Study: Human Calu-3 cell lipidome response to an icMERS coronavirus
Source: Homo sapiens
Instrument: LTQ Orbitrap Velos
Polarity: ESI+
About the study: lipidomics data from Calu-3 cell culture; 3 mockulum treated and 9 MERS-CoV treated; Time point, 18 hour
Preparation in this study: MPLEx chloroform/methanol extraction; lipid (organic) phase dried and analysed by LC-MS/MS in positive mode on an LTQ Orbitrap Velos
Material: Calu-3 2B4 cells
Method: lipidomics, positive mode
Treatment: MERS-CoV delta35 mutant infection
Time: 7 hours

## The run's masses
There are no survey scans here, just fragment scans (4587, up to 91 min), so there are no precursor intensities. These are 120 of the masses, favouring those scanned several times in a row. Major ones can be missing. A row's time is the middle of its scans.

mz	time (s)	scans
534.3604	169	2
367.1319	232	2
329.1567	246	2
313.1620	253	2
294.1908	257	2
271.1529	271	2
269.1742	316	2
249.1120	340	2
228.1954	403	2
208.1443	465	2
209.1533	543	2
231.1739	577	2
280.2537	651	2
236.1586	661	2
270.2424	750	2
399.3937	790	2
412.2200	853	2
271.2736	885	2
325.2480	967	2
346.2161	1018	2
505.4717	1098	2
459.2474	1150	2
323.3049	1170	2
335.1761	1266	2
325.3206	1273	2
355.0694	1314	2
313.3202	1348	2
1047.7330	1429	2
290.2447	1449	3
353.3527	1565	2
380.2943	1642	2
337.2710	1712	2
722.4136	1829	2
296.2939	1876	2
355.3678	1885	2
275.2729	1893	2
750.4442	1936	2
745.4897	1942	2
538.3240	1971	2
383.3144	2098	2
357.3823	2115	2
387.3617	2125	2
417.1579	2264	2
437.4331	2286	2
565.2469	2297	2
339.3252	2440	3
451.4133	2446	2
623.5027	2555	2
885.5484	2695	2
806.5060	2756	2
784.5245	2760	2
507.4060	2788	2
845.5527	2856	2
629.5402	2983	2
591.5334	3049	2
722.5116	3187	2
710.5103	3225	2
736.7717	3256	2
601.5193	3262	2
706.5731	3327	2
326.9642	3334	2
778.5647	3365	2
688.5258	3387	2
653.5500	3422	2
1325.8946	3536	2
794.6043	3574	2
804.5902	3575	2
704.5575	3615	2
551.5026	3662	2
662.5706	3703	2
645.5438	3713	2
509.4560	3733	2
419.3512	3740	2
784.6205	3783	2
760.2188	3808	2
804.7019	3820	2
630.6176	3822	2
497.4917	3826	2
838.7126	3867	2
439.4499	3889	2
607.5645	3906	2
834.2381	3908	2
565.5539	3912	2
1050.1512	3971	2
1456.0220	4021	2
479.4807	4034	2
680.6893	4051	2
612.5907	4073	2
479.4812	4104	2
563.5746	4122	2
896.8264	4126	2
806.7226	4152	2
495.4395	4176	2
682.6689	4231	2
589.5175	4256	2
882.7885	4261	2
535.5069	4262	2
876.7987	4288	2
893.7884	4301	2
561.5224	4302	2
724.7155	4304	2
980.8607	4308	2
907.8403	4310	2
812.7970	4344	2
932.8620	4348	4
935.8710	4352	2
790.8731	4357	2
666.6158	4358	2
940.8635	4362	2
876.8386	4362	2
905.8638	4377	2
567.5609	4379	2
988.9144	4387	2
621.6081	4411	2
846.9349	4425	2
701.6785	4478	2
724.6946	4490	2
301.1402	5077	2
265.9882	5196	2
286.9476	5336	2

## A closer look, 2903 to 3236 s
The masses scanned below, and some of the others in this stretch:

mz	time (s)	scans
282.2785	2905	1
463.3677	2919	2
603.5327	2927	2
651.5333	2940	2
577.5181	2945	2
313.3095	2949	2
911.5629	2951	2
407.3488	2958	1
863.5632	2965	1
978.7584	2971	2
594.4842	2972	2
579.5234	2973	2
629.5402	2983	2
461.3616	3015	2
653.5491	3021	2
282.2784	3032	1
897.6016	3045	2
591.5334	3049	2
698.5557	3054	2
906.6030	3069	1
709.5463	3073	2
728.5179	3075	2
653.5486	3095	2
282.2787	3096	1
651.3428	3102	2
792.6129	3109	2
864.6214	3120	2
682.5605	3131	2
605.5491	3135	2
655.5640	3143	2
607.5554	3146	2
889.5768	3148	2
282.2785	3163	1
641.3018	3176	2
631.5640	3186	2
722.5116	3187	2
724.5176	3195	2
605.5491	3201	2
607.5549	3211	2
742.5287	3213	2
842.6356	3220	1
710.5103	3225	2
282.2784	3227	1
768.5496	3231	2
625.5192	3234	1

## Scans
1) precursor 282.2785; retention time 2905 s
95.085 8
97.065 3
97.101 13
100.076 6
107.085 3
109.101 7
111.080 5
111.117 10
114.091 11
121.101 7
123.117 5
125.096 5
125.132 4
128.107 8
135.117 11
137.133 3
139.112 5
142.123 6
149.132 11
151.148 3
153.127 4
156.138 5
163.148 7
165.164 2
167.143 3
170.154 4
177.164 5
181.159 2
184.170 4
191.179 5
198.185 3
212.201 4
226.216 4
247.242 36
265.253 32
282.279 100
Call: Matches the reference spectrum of FA 18:1 amide: C18H35NO, ion [M+H]+. Belongs to fatty acid amide.
Peak formulas, by exact mass: 95.085: C7H11+ (C11H25NO lost) | 97.065: C6H9O+ (C12H27N lost) | 97.101: C7H13+ (C11H23NO lost) | 100.076: C5H10NO+ (C13H26 lost) | 107.085: C8H11+ | 109.101: C8H13+ (C10H23NO lost) | 111.080: C7H11O+ (C11H25N lost) | 111.117: C8H15+ (C10H21NO lost) | 114.091: C6H12NO+ (C12H24 lost) | 121.101: C9H13+ | 123.117: C9H15+ (C9H21NO lost) | 125.096: C8H13O+ (C10H23N lost) | 125.132: C9H17+ (C9H19NO lost) | 128.107: C7H14NO+ (C11H22 lost) | 135.117: C10H15+ | 137.133: C10H17+ (C8H19NO lost) | 139.112: C9H15O+ (C9H21N lost) | 142.123: C8H16NO+ (C10H20 lost) | 149.132: C11H17+ | 151.148: C11H19+ (C7H17NO lost) | 153.127: C10H17O+ (C8H19N lost) | 156.138: C9H18NO+ (C9H18 lost) | 165.164: C12H21+ (C6H15NO lost) | 167.143: C11H19O+ (C7H17N lost) | 170.154: C10H20NO+ (C8H16 lost) | 181.159: C12H21O+ (C6H15N lost) | 184.170: C11H22NO+ (C7H14 lost) | 198.185: C12H24NO+ (C6H12 lost) | 212.201: C13H26NO+ (C5H10 lost) | 226.216: C14H28NO+ (C4H8 lost) | 247.242: C18H31+ (H2O + NH3 lost) | 265.253: C18H33O+ (NH3 lost) | 282.279: C18H36NO+ (precursor)

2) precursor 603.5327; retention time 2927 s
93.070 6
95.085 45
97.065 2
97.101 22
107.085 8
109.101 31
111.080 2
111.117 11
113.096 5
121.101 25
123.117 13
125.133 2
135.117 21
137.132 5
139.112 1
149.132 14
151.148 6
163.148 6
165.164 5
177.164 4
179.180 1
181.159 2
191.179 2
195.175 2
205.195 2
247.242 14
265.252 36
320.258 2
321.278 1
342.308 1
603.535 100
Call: Likely formula C39H72O5 ([M+H-H2O]+, ion C39H71O4+). Class: Glycerolipids.
Peak formulas, by exact mass: 93.070: C7H9+ | 95.085: C7H11+ | 97.101: C7H13+ | 107.085: C8H11+ | 109.101: C8H13+ | 111.080: C7H11O+ | 111.117: C8H15+ | 113.096: C7H13O+ | 121.101: C9H13+ | 123.117: C9H15+ | 125.133: C9H17+ | 135.117: C10H15+ | 137.132: C10H17+ | 149.132: C11H17+ | 151.148: C11H19+ | 163.148: C12H19+ | 165.164: C12H21+ | 177.164: C13H21+ | 191.179: C14H23+ | 195.175: C13H23O+ | 205.195: C15H25+ | 247.242: C18H31+ | 265.252: C18H33O+ | 603.535: C39H71O4+ (precursor)

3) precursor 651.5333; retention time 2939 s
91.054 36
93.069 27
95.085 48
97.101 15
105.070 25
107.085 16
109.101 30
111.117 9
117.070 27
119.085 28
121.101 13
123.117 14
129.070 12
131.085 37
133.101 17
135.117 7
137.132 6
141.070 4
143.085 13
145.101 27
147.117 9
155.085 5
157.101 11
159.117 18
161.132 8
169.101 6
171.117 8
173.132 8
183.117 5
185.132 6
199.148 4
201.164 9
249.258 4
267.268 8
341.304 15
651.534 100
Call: Likely formula C43H72O5 ([M+H-H2O]+, ion C43H71O4+). Class: Glycerolipids.
Peak formulas, by exact mass: 91.054: C7H7+ | 93.069: C7H9+ | 95.085: C7H11+ | 97.101: C7H13+ | 105.070: C8H9+ | 107.085: C8H11+ | 109.101: C8H13+ | 111.117: C8H15+ | 117.070: C9H9+ | 119.085: C9H11+ | 121.101: C9H13+ | 123.117: C9H15+ | 129.070: C10H9+ | 131.085: C10H11+ | 133.101: C10H13+ | 135.117: C10H15+ | 137.132: C10H17+ | 141.070: C11H9+ | 143.085: C11H11+ | 145.101: C11H13+ | 147.117: C11H15+ | 155.085: C12H11+ | 157.101: C12H13+ | 159.117: C12H15+ | 161.132: C12H17+ | 169.101: C13H13+ | 171.117: C13H15+ | 173.132: C13H17+ | 183.117: C14H15+ | 185.132: C14H17+ | 199.148: C15H19+ | 201.164: C15H21+ | 249.258: C18H33+ | 267.268: C18H35O+ | 341.304: C21H41O3+ | 651.534: C43H71O4+ (precursor)

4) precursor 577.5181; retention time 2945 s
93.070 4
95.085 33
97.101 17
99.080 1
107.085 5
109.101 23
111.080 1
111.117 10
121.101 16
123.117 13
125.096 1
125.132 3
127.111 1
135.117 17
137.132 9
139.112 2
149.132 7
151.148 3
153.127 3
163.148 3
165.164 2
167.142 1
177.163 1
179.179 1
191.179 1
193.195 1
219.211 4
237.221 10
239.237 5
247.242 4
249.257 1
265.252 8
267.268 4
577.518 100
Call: Ion formula C37H69O4+; adduct and structure open. Class: Glycerolipids.
Peak formulas, by exact mass: 93.070: C7H9+ | 95.085: C7H11+ | 97.101: C7H13+ | 99.080: C6H11O+ | 107.085: C8H11+ | 109.101: C8H13+ | 111.080: C7H11O+ | 111.117: C8H15+ | 121.101: C9H13+ | 123.117: C9H15+ | 125.132: C9H17+ | 135.117: C10H15+ | 137.132: C10H17+ | 139.112: C9H15O+ | 149.132: C11H17+ | 151.148: C11H19+ | 153.127: C10H17O+ | 163.148: C12H19+ | 165.164: C12H21+ | 177.163: C13H21+ | 219.211: C16H27+ | 237.221: C16H29O+ | 239.237: C16H31O+ | 247.242: C18H31+ | 249.257: C18H33+ | 265.252: C18H33O+ | 267.268: C18H35O+ | 577.518: C37H69O4+ (precursor)

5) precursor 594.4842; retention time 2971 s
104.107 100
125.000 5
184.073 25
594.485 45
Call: Ion formula C32H69NO6P+; adduct and structure open. Class: Glycerophospholipids.
Peak formulas, by exact mass: 104.107: C5H14NO+ | 125.000: C2H6O4P+ | 184.073: C5H15NO4P+ | 594.485: C32H69NO6P+ (precursor)

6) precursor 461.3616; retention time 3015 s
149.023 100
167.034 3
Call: Ion formula C29H49O4+; adduct and structure open. Class: Benzene and substituted derivatives.
Peak formulas, by exact mass: 149.023: C8H5O3+

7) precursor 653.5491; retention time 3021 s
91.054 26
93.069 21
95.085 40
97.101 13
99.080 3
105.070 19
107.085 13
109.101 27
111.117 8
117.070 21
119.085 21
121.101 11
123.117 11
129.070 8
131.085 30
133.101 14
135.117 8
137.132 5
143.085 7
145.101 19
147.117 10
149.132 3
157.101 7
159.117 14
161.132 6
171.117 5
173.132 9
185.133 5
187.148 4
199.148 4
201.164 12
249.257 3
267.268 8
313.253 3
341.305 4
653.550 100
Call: Ion formula C43H73O4+; adduct and structure open. Class: Glycerolipids.
Peak formulas, by exact mass: 91.054: C7H7+ | 93.069: C7H9+ | 95.085: C7H11+ | 97.101: C7H13+ | 99.080: C6H11O+ | 105.070: C8H9+ | 107.085: C8H11+ | 109.101: C8H13+ | 111.117: C8H15+ | 117.070: C9H9+ | 119.085: C9H11+ | 121.101: C9H13+ | 123.117: C9H15+ | 129.070: C10H9+ | 131.085: C10H11+ | 133.101: C10H13+ | 135.117: C10H15+ | 137.132: C10H17+ | 143.085: C11H11+ | 145.101: C11H13+ | 147.117: C11H15+ | 149.132: C11H17+ | 157.101: C12H13+ | 159.117: C12H15+ | 161.132: C12H17+ | 171.117: C13H15+ | 173.132: C13H17+ | 185.133: C14H17+ | 187.148: C14H19+ | 199.148: C15H19+ | 201.164: C15H21+ | 249.257: C18H33+ | 267.268: C18H35O+ | 313.253: C22H33O+ | 341.305: C21H41O3+ | 653.550: C43H73O4+ (precursor)

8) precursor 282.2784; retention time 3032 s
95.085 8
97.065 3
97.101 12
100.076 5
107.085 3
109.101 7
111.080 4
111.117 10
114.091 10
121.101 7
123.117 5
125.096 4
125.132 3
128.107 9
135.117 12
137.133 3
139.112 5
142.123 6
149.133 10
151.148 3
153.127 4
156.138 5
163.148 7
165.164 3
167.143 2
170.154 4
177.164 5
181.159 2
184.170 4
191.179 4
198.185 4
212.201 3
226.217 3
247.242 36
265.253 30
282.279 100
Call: Lipid FA 18:1 amide (C18H35NO, [M+H]+), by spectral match. Class: fatty acid amide.
Peak formulas, by exact mass: 95.085: C7H11+ (C11H25NO lost) | 97.065: C6H9O+ (C12H27N lost) | 97.101: C7H13+ (C11H23NO lost) | 100.076: C5H10NO+ (C13H26 lost) | 107.085: C8H11+ | 109.101: C8H13+ (C10H23NO lost) | 111.080: C7H11O+ (C11H25N lost) | 111.117: C8H15+ (C10H21NO lost) | 114.091: C6H12NO+ (C12H24 lost) | 121.101: C9H13+ | 123.117: C9H15+ (C9H21NO lost) | 125.096: C8H13O+ (C10H23N lost) | 125.132: C9H17+ (C9H19NO lost) | 128.107: C7H14NO+ (C11H22 lost) | 135.117: C10H15+ | 137.133: C10H17+ (C8H19NO lost) | 139.112: C9H15O+ (C9H21N lost) | 142.123: C8H16NO+ (C10H20 lost) | 149.133: C11H17+ | 151.148: C11H19+ (C7H17NO lost) | 153.127: C10H17O+ (C8H19N lost) | 156.138: C9H18NO+ (C9H18 lost) | 165.164: C12H21+ (C6H15NO lost) | 167.143: C11H19O+ (C7H17N lost) | 170.154: C10H20NO+ (C8H16 lost) | 181.159: C12H21O+ (C6H15N lost) | 184.170: C11H22NO+ (C7H14 lost) | 198.185: C12H24NO+ (C6H12 lost) | 212.201: C13H26NO+ (C5H10 lost) | 226.217: C14H28NO+ (C4H8 lost) | 247.242: C18H31+ (H2O + NH3 lost) | 265.253: C18H33O+ (NH3 lost) | 282.279: C18H36NO+ (precursor)

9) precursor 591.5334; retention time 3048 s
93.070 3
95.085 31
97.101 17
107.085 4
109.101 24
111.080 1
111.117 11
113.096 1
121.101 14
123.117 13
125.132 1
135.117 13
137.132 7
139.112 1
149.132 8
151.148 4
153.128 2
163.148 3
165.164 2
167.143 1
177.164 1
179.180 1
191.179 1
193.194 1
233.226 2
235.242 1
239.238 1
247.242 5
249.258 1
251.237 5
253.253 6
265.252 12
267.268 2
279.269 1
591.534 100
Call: Ion formula C38H71O4+; adduct and structure open. Class: Glycerolipids.
Peak formulas, by exact mass: 93.070: C7H9+ | 95.085: C7H11+ | 97.101: C7H13+ | 107.085: C8H11+ | 109.101: C8H13+ | 111.117: C8H15+ | 121.101: C9H13+ | 123.117: C9H15+ | 125.132: C9H17+ | 135.117: C10H15+ | 137.132: C10H17+ | 149.132: C11H17+ | 151.148: C11H19+ | 153.128: C10H17O+ | 163.148: C12H19+ | 165.164: C12H21+ | 179.180: C13H23+ | 233.226: C17H29+ | 247.242: C18H31+ | 251.237: C17H31O+ | 253.253: C17H33O+ | 265.252: C18H33O+ | 267.268: C18H35O+ | 591.534: C38H71O4+ (precursor)

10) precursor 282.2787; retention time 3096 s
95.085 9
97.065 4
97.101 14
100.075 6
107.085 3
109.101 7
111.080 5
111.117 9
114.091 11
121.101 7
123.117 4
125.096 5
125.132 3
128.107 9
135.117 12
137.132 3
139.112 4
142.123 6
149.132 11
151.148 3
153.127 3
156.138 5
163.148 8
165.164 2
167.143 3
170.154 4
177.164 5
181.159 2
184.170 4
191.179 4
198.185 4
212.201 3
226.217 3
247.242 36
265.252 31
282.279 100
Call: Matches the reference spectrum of FA 18:1 amide: C18H35NO, ion [M+H]+. (fatty acid amide).
Peak formulas, by exact mass: 95.085: C7H11+ (C11H25NO lost) | 97.065: C6H9O+ (C12H27N lost) | 97.101: C7H13+ (C11H23NO lost) | 100.075: C5H10NO+ (C13H26 lost) | 107.085: C8H11+ | 109.101: C8H13+ (C10H23NO lost) | 111.080: C7H11O+ (C11H25N lost) | 111.117: C8H15+ (C10H21NO lost) | 114.091: C6H12NO+ (C12H24 lost) | 121.101: C9H13+ | 123.117: C9H15+ (C9H21NO lost) | 125.096: C8H13O+ (C10H23N lost) | 125.132: C9H17+ (C9H19NO lost) | 128.107: C7H14NO+ (C11H22 lost) | 135.117: C10H15+ | 137.132: C10H17+ (C8H19NO lost) | 139.112: C9H15O+ (C9H21N lost) | 142.123: C8H16NO+ (C10H20 lost) | 149.132: C11H17+ | 151.148: C11H19+ (C7H17NO lost) | 153.127: C10H17O+ (C8H19N lost) | 156.138: C9H18NO+ (C9H18 lost) | 165.164: C12H21+ (C6H15NO lost) | 167.143: C11H19O+ (C7H17N lost) | 170.154: C10H20NO+ (C8H16 lost) | 181.159: C12H21O+ (C6H15N lost) | 184.170: C11H22NO+ (C7H14 lost) | 198.185: C12H24NO+ (C6H12 lost) | 212.201: C13H26NO+ (C5H10 lost) | 226.217: C14H28NO+ (C4H8 lost) | 247.242: C18H31+ (H2O + NH3 lost) | 265.252: C18H33O+ (NH3 lost) | 282.279: C18H36NO+ (precursor)

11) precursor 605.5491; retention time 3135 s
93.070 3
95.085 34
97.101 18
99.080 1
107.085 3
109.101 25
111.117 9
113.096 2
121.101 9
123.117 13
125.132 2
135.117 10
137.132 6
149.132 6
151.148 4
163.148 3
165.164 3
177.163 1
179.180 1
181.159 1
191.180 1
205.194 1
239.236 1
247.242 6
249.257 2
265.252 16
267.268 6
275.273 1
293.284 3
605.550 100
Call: Likely formula C39H74O5 ([M+H-H2O]+, ion C39H73O4+). Class: Glycerolipids.
Peak formulas, by exact mass: 93.070: C7H9+ | 95.085: C7H11+ | 97.101: C7H13+ | 107.085: C8H11+ | 109.101: C8H13+ | 111.117: C8H15+ | 113.096: C7H13O+ | 121.101: C9H13+ | 123.117: C9H15+ | 125.132: C9H17+ | 135.117: C10H15+ | 137.132: C10H17+ | 149.132: C11H17+ | 151.148: C11H19+ | 163.148: C12H19+ | 165.164: C12H21+ | 177.163: C13H21+ | 239.236: C16H31O+ | 247.242: C18H31+ | 249.257: C18H33+ | 265.252: C18H33O+ | 267.268: C18H35O+ | 293.284: C20H37O+ | 605.550: C39H73O4+ (precursor)

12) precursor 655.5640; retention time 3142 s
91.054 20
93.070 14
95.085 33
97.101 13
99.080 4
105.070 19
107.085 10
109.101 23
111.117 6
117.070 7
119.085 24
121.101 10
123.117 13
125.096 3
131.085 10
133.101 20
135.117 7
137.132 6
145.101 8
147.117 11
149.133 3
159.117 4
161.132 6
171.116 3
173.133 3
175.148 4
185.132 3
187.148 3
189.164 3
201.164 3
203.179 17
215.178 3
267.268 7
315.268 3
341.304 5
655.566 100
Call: Likely formula C43H76O5 ([M+H-H2O]+, ion C43H75O4+). Class: Glycerolipids.
Peak formulas, by exact mass: 91.054: C7H7+ | 93.070: C7H9+ | 95.085: C7H11+ | 97.101: C7H13+ | 99.080: C6H11O+ | 105.070: C8H9+ | 107.085: C8H11+ | 109.101: C8H13+ | 111.117: C8H15+ | 117.070: C9H9+ | 119.085: C9H11+ | 121.101: C9H13+ | 123.117: C9H15+ | 125.096: C8H13O+ | 131.085: C10H11+ | 133.101: C10H13+ | 135.117: C10H15+ | 137.132: C10H17+ | 145.101: C11H13+ | 147.117: C11H15+ | 149.133: C11H17+ | 159.117: C12H15+ | 161.132: C12H17+ | 171.116: C13H15+ | 173.133: C13H17+ | 175.148: C13H19+ | 185.132: C14H17+ | 187.148: C14H19+ | 189.164: C14H21+ | 201.164: C15H21+ | 203.179: C15H23+ | 215.178: C16H23+ | 267.268: C18H35O+ | 315.268: C22H35O+ | 341.304: C21H41O3+ | 655.566: C43H75O4+ (precursor)

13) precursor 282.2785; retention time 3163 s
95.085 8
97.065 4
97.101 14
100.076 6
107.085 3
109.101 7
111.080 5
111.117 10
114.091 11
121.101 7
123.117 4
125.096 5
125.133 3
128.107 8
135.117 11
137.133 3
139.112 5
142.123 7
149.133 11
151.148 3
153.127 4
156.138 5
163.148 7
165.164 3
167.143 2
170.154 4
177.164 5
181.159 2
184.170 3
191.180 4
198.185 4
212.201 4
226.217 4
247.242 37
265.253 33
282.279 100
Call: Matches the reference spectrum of FA 18:1 amide: C18H35NO, ion [M+H]+. Belongs to fatty acid amide.
Peak formulas, by exact mass: 95.085: C7H11+ (C11H25NO lost) | 97.065: C6H9O+ (C12H27N lost) | 97.101: C7H13+ (C11H23NO lost) | 100.076: C5H10NO+ (C13H26 lost) | 107.085: C8H11+ | 109.101: C8H13+ (C10H23NO lost) | 111.080: C7H11O+ (C11H25N lost) | 111.117: C8H15+ (C10H21NO lost) | 114.091: C6H12NO+ (C12H24 lost) | 121.101: C9H13+ | 123.117: C9H15+ (C9H21NO lost) | 125.096: C8H13O+ (C10H23N lost) | 125.133: C9H17+ (C9H19NO lost) | 128.107: C7H14NO+ (C11H22 lost) | 135.117: C10H15+ | 137.133: C10H17+ (C8H19NO lost) | 139.112: C9H15O+ (C9H21N lost) | 142.123: C8H16NO+ (C10H20 lost) | 149.133: C11H17+ | 151.148: C11H19+ (C7H17NO lost) | 153.127: C10H17O+ (C8H19N lost) | 156.138: C9H18NO+ (C9H18 lost) | 165.164: C12H21+ (C6H15NO lost) | 167.143: C11H19O+ (C7H17N lost) | 170.154: C10H20NO+ (C8H16 lost) | 181.159: C12H21O+ (C6H15N lost) | 184.170: C11H22NO+ (C7H14 lost) | 198.185: C12H24NO+ (C6H12 lost) | 212.201: C13H26NO+ (C5H10 lost) | 226.217: C14H28NO+ (C4H8 lost) | 247.242: C18H31+ (H2O + NH3 lost) | 265.253: C18H33O+ (NH3 lost) | 282.279: C18H36NO+ (precursor)

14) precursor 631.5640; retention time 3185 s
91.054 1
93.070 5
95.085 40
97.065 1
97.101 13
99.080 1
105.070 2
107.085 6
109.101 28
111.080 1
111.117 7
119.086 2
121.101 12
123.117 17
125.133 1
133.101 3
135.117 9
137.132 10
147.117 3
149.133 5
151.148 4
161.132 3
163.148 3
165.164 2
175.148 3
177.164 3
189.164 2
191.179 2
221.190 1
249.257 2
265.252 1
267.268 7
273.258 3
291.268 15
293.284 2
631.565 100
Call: Tentative composition C41H75O4+.
Peak formulas, by exact mass: 93.070: C7H9+ | 95.085: C7H11+ | 97.101: C7H13+ | 105.070: C8H9+ | 107.085: C8H11+ | 109.101: C8H13+ | 111.117: C8H15+ | 119.086: C9H11+ | 121.101: C9H13+ | 123.117: C9H15+ | 133.101: C10H13+ | 135.117: C10H15+ | 137.132: C10H17+ | 147.117: C11H15+ | 149.133: C11H17+ | 151.148: C11H19+ | 161.132: C12H17+ | 163.148: C12H19+ | 165.164: C12H21+ | 175.148: C13H19+ | 177.164: C13H21+ | 189.164: C14H21+ | 191.179: C14H23+ | 249.257: C18H33+ | 267.268: C18H35O+ | 273.258: C20H33+ | 291.268: C20H35O+ | 293.284: C20H37O+ | 631.565: C41H75O4+ (precursor)

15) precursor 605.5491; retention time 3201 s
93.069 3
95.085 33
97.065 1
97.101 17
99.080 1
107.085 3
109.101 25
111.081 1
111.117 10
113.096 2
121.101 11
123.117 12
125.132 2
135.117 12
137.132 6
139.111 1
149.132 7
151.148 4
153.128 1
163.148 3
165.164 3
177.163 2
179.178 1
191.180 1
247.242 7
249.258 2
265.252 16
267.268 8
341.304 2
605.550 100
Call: Ion formula C39H73O4+; adduct and structure open. Class: Glycerolipids.
Peak formulas, by exact mass: 93.069: C7H9+ | 95.085: C7H11+ | 97.101: C7H13+ | 107.085: C8H11+ | 109.101: C8H13+ | 111.117: C8H15+ | 113.096: C7H13O+ | 121.101: C9H13+ | 123.117: C9H15+ | 125.132: C9H17+ | 135.117: C10H15+ | 137.132: C10H17+ | 149.132: C11H17+ | 151.148: C11H19+ | 163.148: C12H19+ | 165.164: C12H21+ | 177.163: C13H21+ | 247.242: C18H31+ | 249.258: C18H33+ | 265.252: C18H33O+ | 267.268: C18H35O+ | 341.304: C21H41O3+ | 605.550: C39H73O4+ (precursor)

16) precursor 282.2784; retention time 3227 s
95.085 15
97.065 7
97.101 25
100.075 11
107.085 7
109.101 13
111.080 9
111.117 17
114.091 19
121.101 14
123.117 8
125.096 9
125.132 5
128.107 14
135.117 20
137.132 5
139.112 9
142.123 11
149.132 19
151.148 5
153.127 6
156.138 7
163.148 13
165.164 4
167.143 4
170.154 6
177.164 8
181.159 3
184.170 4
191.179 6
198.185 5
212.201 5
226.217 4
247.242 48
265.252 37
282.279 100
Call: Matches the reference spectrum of FA 18:1 amide: C18H35NO, ion [M+H]+. (fatty acid amide).
Peak formulas, by exact mass: 95.085: C7H11+ (C11H25NO lost) | 97.065: C6H9O+ (C12H27N lost) | 97.101: C7H13+ (C11H23NO lost) | 100.075: C5H10NO+ (C13H26 lost) | 107.085: C8H11+ | 109.101: C8H13+ (C10H23NO lost) | 111.080: C7H11O+ (C11H25N lost) | 111.117: C8H15+ (C10H21NO lost) | 114.091: C6H12NO+ (C12H24 lost) | 121.101: C9H13+ | 123.117: C9H15+ (C9H21NO lost) | 125.096: C8H13O+ (C10H23N lost) | 125.132: C9H17+ (C9H19NO lost) | 128.107: C7H14NO+ (C11H22 lost) | 135.117: C10H15+ | 137.132: C10H17+ (C8H19NO lost) | 139.112: C9H15O+ (C9H21N lost) | 142.123: C8H16NO+ (C10H20 lost) | 149.132: C11H17+ | 151.148: C11H19+ (C7H17NO lost) | 153.127: C10H17O+ (C8H19N lost) | 156.138: C9H18NO+ (C9H18 lost) | 165.164: C12H21+ (C6H15NO lost) | 167.143: C11H19O+ (C7H17N lost) | 170.154: C10H20NO+ (C8H16 lost) | 181.159: C12H21O+ (C6H15N lost) | 184.170: C11H22NO+ (C7H14 lost) | 198.185: C12H24NO+ (C6H12 lost) | 212.201: C13H26NO+ (C5H10 lost) | 226.217: C14H28NO+ (C4H8 lost) | 247.242: C18H31+ (H2O + NH3 lost) | 265.252: C18H33O+ (NH3 lost) | 282.279: C18H36NO+ (precursor)

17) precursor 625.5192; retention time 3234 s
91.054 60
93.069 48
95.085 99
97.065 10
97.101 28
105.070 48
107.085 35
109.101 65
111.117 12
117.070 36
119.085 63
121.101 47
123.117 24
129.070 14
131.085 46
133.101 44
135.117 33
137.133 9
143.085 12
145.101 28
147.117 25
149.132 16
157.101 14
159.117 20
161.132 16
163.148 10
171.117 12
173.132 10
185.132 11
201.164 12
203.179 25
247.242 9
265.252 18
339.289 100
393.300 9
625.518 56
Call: Likely formula C41H70O5 ([M+H-H2O]+, ion C41H69O4+). Class: Glycerolipids.
Peak formulas, by exact mass: 91.054: C7H7+ | 93.069: C7H9+ | 95.085: C7H11+ | 97.065: C6H9O+ | 97.101: C7H13+ | 105.070: C8H9+ | 107.085: C8H11+ | 109.101: C8H13+ | 111.117: C8H15+ | 117.070: C9H9+ | 119.085: C9H11+ | 121.101: C9H13+ | 123.117: C9H15+ | 129.070: C10H9+ | 131.085: C10H11+ | 133.101: C10H13+ | 135.117: C10H15+ | 137.133: C10H17+ | 143.085: C11H11+ | 145.101: C11H13+ | 147.117: C11H15+ | 149.132: C11H17+ | 157.101: C12H13+ | 159.117: C12H15+ | 161.132: C12H17+ | 163.148: C12H19+ | 171.117: C13H15+ | 173.132: C13H17+ | 185.132: C14H17+ | 201.164: C15H21+ | 203.179: C15H23+ | 247.242: C18H31+ | 265.252: C18H33O+ | 339.289: C21H39O3+ | 393.300: C24H41O4+ | 625.518: C41H69O4+ (precursor)

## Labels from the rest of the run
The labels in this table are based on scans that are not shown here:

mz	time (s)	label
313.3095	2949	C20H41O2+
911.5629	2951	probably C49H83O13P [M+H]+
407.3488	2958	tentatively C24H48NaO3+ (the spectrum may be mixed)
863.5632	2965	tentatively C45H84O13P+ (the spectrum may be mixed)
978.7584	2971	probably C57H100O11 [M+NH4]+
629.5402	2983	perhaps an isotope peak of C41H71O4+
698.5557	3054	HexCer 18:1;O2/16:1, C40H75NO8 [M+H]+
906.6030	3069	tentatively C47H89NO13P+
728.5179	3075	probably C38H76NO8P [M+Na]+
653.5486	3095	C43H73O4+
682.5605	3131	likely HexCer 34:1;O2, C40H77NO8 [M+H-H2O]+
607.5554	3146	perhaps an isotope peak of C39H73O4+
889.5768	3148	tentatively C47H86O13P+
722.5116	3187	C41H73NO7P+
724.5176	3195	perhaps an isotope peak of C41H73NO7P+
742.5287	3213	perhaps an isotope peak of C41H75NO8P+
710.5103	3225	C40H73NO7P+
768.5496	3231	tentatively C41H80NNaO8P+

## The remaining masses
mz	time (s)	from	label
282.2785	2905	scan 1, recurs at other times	putatively FA 18:1 amide, C18H35NO [M+H]+, usually a lab contaminant (perhaps background, or a peak's tail)
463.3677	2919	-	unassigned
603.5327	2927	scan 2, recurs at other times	probably C39H72O5 [M+H-H2O]+ (perhaps background, or a peak's tail)
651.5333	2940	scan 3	probably C43H72O5 [M+H-H2O]+
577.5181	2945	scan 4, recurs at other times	C37H69O4+ (perhaps background, or a peak's tail)
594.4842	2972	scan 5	C32H69NO6P+
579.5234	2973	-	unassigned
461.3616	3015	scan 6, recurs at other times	C29H49O4+ (perhaps background, or a peak's tail)
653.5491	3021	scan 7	C43H73O4+
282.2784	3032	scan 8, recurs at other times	putatively FA 18:1 amide, C18H35NO [M+H]+, usually a lab contaminant (perhaps background, or a peak's tail)
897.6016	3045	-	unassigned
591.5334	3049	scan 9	C38H71O4+
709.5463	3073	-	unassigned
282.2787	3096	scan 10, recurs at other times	putatively FA 18:1 amide, C18H35NO [M+H]+, usually a lab contaminant (perhaps background, or a peak's tail)
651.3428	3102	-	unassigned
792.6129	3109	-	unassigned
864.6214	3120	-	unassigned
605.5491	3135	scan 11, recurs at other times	probably C39H74O5 [M+H-H2O]+ (perhaps background, or a peak's tail)
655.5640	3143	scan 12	probably C43H76O5 [M+H-H2O]+
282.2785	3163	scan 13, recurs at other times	putatively FA 18:1 amide, C18H35NO [M+H]+, usually a lab contaminant (perhaps background, or a peak's tail)
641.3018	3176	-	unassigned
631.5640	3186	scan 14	tentatively C41H75O4+
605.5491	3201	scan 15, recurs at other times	C39H73O4+ (perhaps background, or a peak's tail)
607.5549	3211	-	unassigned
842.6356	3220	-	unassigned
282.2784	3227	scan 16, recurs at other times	putatively FA 18:1 amide, C18H35NO [M+H]+, usually a lab contaminant (perhaps background, or a peak's tail)
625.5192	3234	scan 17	probably C41H70O5 [M+H-H2O]+